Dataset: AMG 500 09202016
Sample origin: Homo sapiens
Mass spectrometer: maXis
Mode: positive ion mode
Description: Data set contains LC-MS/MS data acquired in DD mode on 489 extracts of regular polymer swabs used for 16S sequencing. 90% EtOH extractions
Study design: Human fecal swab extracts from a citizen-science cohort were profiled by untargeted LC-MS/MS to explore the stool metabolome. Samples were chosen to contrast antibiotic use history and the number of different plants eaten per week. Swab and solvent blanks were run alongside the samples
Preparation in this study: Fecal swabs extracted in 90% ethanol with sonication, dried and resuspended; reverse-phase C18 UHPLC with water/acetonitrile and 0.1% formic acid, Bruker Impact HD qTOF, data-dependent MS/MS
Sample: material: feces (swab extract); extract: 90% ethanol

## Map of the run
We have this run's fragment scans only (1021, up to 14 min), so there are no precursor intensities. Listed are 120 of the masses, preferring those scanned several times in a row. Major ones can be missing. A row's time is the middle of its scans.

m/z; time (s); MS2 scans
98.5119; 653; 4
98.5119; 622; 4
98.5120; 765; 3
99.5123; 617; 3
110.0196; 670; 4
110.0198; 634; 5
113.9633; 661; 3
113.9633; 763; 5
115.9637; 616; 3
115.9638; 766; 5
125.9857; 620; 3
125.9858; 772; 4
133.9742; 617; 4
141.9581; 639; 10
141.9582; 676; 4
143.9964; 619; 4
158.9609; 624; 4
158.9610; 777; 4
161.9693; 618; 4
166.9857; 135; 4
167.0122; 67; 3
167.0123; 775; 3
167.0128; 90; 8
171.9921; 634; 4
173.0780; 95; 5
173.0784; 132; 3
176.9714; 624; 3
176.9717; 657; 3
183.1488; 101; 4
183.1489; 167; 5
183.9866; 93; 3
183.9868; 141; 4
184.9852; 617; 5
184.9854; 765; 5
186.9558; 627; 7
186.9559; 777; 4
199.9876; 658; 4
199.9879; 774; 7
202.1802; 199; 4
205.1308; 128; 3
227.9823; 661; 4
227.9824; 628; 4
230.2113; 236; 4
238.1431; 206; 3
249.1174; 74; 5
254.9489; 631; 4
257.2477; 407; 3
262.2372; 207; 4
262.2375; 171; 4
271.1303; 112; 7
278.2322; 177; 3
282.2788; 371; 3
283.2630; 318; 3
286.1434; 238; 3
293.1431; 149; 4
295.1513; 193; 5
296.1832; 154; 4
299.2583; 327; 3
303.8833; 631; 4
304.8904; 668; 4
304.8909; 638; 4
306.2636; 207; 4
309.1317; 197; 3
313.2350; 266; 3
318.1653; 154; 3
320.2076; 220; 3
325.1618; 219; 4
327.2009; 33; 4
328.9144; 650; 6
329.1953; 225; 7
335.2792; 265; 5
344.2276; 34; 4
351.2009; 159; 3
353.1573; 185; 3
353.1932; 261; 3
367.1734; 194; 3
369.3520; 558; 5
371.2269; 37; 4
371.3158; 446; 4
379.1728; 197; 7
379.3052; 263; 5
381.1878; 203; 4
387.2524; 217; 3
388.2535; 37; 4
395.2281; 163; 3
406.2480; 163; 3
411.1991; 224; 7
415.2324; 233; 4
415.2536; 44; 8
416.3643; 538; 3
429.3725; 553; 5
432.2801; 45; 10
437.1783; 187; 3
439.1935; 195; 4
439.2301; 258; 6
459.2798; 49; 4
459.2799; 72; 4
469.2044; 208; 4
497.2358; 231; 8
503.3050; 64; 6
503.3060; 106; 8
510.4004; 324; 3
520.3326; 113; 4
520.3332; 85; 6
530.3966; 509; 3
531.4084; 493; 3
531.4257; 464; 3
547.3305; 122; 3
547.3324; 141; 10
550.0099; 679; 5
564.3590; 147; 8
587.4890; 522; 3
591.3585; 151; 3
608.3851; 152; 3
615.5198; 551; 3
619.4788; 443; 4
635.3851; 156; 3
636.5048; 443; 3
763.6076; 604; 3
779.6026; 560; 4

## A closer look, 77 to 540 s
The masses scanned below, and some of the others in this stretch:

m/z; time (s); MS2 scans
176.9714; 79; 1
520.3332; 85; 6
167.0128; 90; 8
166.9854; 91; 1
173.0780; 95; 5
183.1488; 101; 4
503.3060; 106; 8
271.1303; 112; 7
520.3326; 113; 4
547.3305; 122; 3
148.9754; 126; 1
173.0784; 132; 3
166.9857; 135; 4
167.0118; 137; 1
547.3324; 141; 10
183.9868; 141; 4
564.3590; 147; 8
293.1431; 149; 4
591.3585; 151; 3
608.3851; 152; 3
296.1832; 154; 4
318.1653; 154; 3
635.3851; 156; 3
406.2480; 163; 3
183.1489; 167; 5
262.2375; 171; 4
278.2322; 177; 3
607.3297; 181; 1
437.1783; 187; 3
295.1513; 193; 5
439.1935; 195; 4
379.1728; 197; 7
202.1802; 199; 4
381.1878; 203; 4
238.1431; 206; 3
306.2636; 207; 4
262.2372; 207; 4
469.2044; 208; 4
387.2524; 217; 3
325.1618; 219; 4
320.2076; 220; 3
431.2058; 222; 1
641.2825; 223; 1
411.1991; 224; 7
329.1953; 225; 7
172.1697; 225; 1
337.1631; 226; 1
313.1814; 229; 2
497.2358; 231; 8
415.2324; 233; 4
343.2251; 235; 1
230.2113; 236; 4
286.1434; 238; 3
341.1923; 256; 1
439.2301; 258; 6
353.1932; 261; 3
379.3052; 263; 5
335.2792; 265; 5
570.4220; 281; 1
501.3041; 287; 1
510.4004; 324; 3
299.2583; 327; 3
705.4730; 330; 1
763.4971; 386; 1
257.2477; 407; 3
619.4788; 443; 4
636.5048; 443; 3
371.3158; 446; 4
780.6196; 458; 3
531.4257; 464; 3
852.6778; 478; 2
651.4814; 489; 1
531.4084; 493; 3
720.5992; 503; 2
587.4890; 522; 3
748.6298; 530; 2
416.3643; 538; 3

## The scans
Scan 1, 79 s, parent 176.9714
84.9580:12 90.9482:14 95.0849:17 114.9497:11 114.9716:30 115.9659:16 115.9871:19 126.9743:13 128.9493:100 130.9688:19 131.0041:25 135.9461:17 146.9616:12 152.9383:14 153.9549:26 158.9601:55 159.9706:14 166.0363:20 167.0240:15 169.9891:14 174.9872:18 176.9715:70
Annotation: Fragments: 158.9601 CH5O5P2+, 128.9493 H3O4P2+. Likely formula CH6O6P2 ([M+H]+, ion CH7O6P2+).

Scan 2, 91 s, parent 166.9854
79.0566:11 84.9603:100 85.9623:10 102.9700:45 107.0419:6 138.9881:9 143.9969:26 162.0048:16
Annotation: Reads as inorganic or metal-containing ion.

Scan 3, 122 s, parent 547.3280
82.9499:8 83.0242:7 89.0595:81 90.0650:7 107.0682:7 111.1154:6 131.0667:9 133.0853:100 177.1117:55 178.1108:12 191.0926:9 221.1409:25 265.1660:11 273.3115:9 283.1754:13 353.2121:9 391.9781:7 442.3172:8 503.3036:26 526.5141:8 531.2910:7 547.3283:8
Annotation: Fragments with one fitting formula: 89.0595 C4H9O2+, 83.0242 C3H3N2O+. Commonly read as 89.0595 (polyethylene glycol unit), though other structures fit.

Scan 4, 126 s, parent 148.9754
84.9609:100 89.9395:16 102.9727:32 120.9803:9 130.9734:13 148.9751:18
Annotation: Reads as inorganic or metal-containing ion.

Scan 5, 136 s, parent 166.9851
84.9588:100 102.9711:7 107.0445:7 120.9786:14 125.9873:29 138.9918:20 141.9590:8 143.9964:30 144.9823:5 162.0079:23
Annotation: Reads as inorganic or metal-containing ion.

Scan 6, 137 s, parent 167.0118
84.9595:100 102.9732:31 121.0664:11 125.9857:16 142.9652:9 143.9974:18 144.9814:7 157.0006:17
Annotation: Reads as inorganic or metal-containing ion.

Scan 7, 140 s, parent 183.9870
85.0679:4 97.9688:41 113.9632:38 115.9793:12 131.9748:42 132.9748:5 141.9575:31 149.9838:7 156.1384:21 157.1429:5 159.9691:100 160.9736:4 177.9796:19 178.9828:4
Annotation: Reads as inorganic or metal-containing ion.

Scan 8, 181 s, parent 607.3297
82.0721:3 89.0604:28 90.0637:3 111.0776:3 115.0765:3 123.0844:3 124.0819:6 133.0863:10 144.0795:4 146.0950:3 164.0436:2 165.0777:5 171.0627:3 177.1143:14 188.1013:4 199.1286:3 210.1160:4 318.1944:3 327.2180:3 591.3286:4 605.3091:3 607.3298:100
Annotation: Ion formula C27H52NaO13+; adduct and structure open. Another ion of the same compound would help confirm this.

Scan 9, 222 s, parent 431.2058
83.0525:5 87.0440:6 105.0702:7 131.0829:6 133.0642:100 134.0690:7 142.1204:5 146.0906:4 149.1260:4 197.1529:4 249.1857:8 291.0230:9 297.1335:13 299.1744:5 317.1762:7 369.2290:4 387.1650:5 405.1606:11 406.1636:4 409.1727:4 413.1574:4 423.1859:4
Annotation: Best ion formula, uncertain: C24H31O7+.

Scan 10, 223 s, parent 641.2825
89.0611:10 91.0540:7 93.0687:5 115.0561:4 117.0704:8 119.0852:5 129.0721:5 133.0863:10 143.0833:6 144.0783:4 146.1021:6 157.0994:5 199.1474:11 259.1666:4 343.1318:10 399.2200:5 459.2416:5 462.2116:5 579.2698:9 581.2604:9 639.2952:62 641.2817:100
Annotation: Neutral losses: C2H4O2 to 581.2604. Fragments with one fitting formula: 133.0863 C6H13O3+, 119.0852 C9H11+, 117.0704 C9H9+, 91.0540 C7H7+. Commonly read as 133.0863 (polyethylene glycol unit), though other structures fit.

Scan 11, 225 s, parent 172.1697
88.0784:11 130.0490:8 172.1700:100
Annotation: Best ion formula, uncertain: C10H22NO+. This scan alone may not settle the call.

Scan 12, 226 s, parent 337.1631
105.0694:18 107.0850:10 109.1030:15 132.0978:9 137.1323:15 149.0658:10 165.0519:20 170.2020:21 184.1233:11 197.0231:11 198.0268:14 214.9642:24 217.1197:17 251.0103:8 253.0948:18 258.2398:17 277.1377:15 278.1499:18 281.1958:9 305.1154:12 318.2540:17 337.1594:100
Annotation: Fragments with one fitting formula: 137.1323 C10H17+, 107.0850 C8H11+, 105.0694 C8H9+.

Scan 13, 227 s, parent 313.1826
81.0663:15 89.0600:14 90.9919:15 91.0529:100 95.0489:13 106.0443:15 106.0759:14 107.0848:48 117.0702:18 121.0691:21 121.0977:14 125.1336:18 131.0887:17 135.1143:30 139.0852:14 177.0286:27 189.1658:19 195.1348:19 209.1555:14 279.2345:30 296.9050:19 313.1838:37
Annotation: Fragments with one fitting formula: 107.0848 C8H11+, 89.0600 C4H9O2+.

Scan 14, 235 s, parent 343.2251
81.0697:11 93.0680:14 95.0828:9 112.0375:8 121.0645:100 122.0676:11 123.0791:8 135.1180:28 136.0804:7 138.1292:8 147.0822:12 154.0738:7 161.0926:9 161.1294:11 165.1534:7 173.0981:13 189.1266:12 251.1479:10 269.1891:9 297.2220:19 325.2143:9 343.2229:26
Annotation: Assigned ions: 297.2220 C21H29O+, 189.1266 C13H17O+, 121.0645 C8H9O+, 81.0697 C6H9+. Likely formula C22H30O3 ([M+H]+, ion C22H31O3+).
Candidates for C22H30O3 [M+H]+, with the chance of each:
0.14 CCC(=O)OC1CC2C3CCC4=CC(=O)C=CC4(C)C3CCC2(C)C1
0.08 CC(C=O)C1CCC2C3CCC4=CC(=O)C=CC4(C)C3CC(O)C12C
0.08 3-oxo-23,24-bisnorchola-1,4-dien-22-oate, CC(C(=O)O)C1CCC2C3CCC4=CC(=O)C=CC4(C)C3CCC12C
0.06 boldenone propionate, CCC(=O)OC1CCC2C3CCC4=CC(=O)C=CC4(C)C3CCC12C
0.05 CC(=O)COC1CCC2C3CCC4=CC(=O)C=CC4(C)C3CCC12C
0.59 not listed

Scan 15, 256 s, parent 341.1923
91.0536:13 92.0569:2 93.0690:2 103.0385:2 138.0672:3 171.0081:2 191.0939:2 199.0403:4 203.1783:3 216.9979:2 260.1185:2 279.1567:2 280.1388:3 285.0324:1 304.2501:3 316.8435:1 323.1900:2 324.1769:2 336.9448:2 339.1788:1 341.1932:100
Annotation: Fragments with one fitting formula: 103.0385 C4H7O3+, 93.0690 C7H9+, 91.0536 C7H7+. Commonly read as 91.0536 (benzyl or tropylium), though other structures fit.

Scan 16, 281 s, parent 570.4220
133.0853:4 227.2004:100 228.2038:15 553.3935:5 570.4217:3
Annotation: Peaks explained: 553.3935 C28H57O10+, 227.2004 C14H27O2+. Likely CCCCCCCCCCCC(=O)OCCOCCOCCOCCOCCOCCOCCOCCO or a close isomer (C28H56O10, [M+NH4]+). Likely class: Fatty Acyls.

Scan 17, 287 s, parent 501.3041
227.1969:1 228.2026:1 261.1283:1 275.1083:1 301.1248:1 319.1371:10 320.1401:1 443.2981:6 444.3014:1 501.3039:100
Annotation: Fragment formulas: 301.1248 C12H22NaO7+, 275.1083 C10H20NaO7+. Likely CCCCCCCCCCCC(=O)OCCOCCOCCOCCOCCOCC(=O)O or a close isomer (C24H46O9, [M+Na]+). Likely class: Carboxylic acids and derivatives.

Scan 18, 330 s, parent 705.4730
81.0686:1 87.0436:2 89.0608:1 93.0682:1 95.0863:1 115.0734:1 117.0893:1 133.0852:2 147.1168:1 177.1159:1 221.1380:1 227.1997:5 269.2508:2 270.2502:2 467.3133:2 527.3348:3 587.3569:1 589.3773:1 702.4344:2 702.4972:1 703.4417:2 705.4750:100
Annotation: Fragments with one fitting formula: 147.1168 C11H15+, 95.0863 C7H11+, 87.0436 C4H7O2+.

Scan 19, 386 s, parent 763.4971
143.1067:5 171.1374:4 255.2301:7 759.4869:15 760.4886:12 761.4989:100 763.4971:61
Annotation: Best ion formula, uncertain: C38H76KO12+. Another ion of the same compound would help confirm this. Some main peaks are unassigned, so the spectrum may be mixed.

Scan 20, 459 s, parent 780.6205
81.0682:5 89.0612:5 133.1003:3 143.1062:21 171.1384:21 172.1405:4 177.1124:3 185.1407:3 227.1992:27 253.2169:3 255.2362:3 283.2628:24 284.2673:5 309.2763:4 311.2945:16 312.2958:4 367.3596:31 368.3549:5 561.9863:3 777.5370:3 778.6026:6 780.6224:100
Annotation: Fragments with one fitting formula: 171.1384 C10H19O2+, 133.1003 C10H13+.

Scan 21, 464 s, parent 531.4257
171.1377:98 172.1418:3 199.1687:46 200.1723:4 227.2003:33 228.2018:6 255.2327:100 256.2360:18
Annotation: Best ion formula, uncertain: C30H59O7+.
Candidates for C30H58O7 [M+H]+, with the chance of each:
0.48 CCCCCCCCCCCC(=O)OCCOCCOCCOCCOC(=O)CCCCCCCCC
0.52 not listed

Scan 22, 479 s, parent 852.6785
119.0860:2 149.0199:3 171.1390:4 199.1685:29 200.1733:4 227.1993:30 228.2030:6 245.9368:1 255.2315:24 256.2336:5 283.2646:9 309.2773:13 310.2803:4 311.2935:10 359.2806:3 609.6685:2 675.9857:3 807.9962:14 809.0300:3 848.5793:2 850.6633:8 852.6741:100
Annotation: Best ion formula, uncertain: C46H94NO12+. Another ion of the same compound would help confirm this.

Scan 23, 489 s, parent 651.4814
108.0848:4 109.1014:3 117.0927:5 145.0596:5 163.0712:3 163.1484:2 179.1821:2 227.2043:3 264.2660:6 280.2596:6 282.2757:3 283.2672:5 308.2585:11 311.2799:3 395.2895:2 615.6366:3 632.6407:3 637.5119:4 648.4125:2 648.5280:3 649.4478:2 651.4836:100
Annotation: Fragments with one fitting formula: 163.1484 C12H19+, 145.0596 C5H9N2O3+, 109.1014 C8H13+.

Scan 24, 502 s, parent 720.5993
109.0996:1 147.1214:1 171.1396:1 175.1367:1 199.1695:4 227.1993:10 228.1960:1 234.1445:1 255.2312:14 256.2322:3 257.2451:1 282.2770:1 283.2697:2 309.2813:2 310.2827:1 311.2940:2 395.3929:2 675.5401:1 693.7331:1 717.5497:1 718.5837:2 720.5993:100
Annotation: Best ion formula, uncertain: C40H82NO9+.
Candidates for C40H78O9 [M+NH4]+, with the chance of each:
0.10 CCCCCCCCCCCC(=O)OCCOCCOCCCCCCOCCOCCOCCOC(=O)CCCCCCCCCCC
0.90 not listed

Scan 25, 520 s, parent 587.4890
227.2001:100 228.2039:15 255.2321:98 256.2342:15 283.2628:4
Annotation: Best ion formula, uncertain: C34H67O7+.

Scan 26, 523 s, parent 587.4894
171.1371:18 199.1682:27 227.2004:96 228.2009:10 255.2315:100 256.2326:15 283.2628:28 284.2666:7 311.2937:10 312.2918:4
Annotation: Peaks explained: 283.2628 C18H35O2+, 255.2315 C16H31O2+, 227.2004 C14H27O2+. Best ion formula, uncertain: C34H67O7+.

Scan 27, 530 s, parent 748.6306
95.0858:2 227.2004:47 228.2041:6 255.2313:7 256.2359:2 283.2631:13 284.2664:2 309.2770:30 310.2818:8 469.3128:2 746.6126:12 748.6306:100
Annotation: Assigned ions: 309.2770 C20H37O2+, 283.2631 C18H35O2+, 255.2313 C16H31O2+, 227.2004 C14H27O2+. Tentatively CCCCCCCCCCCCCCCCCC(=O)OCCOCCOCCOCCOCCOCCOC(=O)CCCCCCCCCCC or a related isomer (C42H82O9, [M+NH4]+).

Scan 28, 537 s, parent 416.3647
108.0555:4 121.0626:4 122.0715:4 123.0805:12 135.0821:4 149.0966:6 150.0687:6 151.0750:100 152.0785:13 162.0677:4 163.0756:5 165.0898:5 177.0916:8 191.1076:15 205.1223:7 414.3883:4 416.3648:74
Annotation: Candidate ion formulas, none certain: C24H51NO2P+ 0.08. Fragments with one fitting formula: 149.0966 C10H13O+.

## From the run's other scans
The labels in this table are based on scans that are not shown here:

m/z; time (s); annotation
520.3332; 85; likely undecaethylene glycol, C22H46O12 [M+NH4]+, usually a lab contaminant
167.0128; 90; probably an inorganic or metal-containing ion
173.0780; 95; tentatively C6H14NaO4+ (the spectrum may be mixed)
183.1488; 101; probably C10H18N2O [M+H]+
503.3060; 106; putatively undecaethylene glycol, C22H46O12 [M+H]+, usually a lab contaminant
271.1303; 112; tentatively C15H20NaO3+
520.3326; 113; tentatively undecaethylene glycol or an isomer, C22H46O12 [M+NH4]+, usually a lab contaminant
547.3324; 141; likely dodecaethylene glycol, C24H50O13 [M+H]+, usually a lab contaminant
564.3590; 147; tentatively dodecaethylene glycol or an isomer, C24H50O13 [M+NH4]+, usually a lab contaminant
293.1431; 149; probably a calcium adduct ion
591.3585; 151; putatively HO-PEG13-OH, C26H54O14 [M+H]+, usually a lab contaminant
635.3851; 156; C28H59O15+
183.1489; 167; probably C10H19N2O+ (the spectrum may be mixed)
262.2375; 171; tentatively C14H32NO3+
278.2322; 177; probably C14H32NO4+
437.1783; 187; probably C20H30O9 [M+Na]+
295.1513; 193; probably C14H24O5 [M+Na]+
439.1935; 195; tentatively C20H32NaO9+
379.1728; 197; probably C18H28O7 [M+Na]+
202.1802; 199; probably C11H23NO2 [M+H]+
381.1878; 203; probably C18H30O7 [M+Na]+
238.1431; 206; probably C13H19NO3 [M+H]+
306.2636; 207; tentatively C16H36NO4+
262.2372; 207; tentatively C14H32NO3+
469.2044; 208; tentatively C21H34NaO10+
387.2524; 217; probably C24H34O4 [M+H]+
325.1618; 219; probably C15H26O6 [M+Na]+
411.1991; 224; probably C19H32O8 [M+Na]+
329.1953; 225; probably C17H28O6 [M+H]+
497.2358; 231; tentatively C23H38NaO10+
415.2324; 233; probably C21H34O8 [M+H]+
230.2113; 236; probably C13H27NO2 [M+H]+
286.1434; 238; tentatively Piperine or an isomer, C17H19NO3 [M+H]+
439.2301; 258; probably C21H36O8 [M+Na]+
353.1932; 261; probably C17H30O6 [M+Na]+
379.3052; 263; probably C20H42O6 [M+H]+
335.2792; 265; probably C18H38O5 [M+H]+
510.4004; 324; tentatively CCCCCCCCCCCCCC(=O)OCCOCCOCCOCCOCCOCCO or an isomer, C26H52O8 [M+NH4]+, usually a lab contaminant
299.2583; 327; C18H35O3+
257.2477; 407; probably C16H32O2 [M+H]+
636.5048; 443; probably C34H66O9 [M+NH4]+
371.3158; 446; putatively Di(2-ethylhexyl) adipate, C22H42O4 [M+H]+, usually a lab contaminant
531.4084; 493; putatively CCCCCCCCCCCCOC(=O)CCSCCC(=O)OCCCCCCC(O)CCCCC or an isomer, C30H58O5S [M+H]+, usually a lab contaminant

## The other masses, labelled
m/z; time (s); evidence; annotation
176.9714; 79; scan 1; probably CH6O6P2 [M+H]+
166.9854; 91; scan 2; probably an inorganic or metal-containing ion
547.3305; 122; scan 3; unknown
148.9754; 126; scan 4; probably an inorganic or metal-containing ion
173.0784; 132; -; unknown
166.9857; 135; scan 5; probably an inorganic or metal-containing ion
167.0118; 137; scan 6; probably an inorganic or metal-containing ion
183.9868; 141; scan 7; probably an inorganic or metal-containing ion
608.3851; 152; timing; probably [M+NH4]+ of the molecule that gives 591.3585 (putatively HO-PEG13-OH), usually a lab contaminant
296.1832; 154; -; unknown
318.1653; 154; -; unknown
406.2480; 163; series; probably a PEG-type polymer or detergent, in a series 44.026 Da apart in neutral mass
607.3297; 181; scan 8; probably C27H52NaO13+
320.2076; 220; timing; probably [M+NH4]+ of the molecule that gives 325.1618 (C15H26O6)
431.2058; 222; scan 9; tentatively C24H31O7+
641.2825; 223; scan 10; unknown
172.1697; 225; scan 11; tentatively C10H22NO+
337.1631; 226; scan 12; unknown
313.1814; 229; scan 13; unknown
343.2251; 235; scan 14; probably C22H30O3 [M+H]+
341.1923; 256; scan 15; unknown
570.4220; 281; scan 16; likely CCCCCCCCCCCC(=O)OCCOCCOCCOCCOCCOCCOCCOCCO or an isomer, C28H56O10 [M+NH4]+, usually a lab contaminant
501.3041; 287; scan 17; likely CCCCCCCCCCCC(=O)OCCOCCOCCOCCOCCOCC(=O)O or an isomer, C24H46O9 [M+Na]+, usually a lab contaminant
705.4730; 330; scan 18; unknown
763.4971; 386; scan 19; tentatively C38H76KO12+ (the spectrum may be mixed)
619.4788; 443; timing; probably [M+H]+ of the molecule that gives 636.5048 (C34H66O9)
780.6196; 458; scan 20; unknown
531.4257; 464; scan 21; tentatively C30H59O7+
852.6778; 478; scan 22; tentatively C46H94NO12+
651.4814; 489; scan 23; unknown
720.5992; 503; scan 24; tentatively C40H82NO9+
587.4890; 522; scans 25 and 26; tentatively C34H67O7+
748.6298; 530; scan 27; tentatively CCCCCCCCCCCCCCCCCC(=O)OCCOCCOCCOCCOCCOCCOC(=O)CCCCCCCCCCC or an isomer, C42H82O9 [M+NH4]+, usually a lab contaminant
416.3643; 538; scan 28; unknown

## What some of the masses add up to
- At 151 s, 2 masses probably come from one molecule, putatively HO-PEG13-OH (C26H54O14), usually a lab contaminant: 591.3585 [M+H]+ and 608.3851 [M+NH4]+.
- At 219 s, 2 masses probably come from one molecule, C15H26O6: 325.1618 [M+Na]+ and 320.2076 [M+NH4]+.
- At 443 s, 2 masses probably come from one molecule, C34H66O9: 636.5048 [M+NH4]+ and 619.4788 [M+H]+.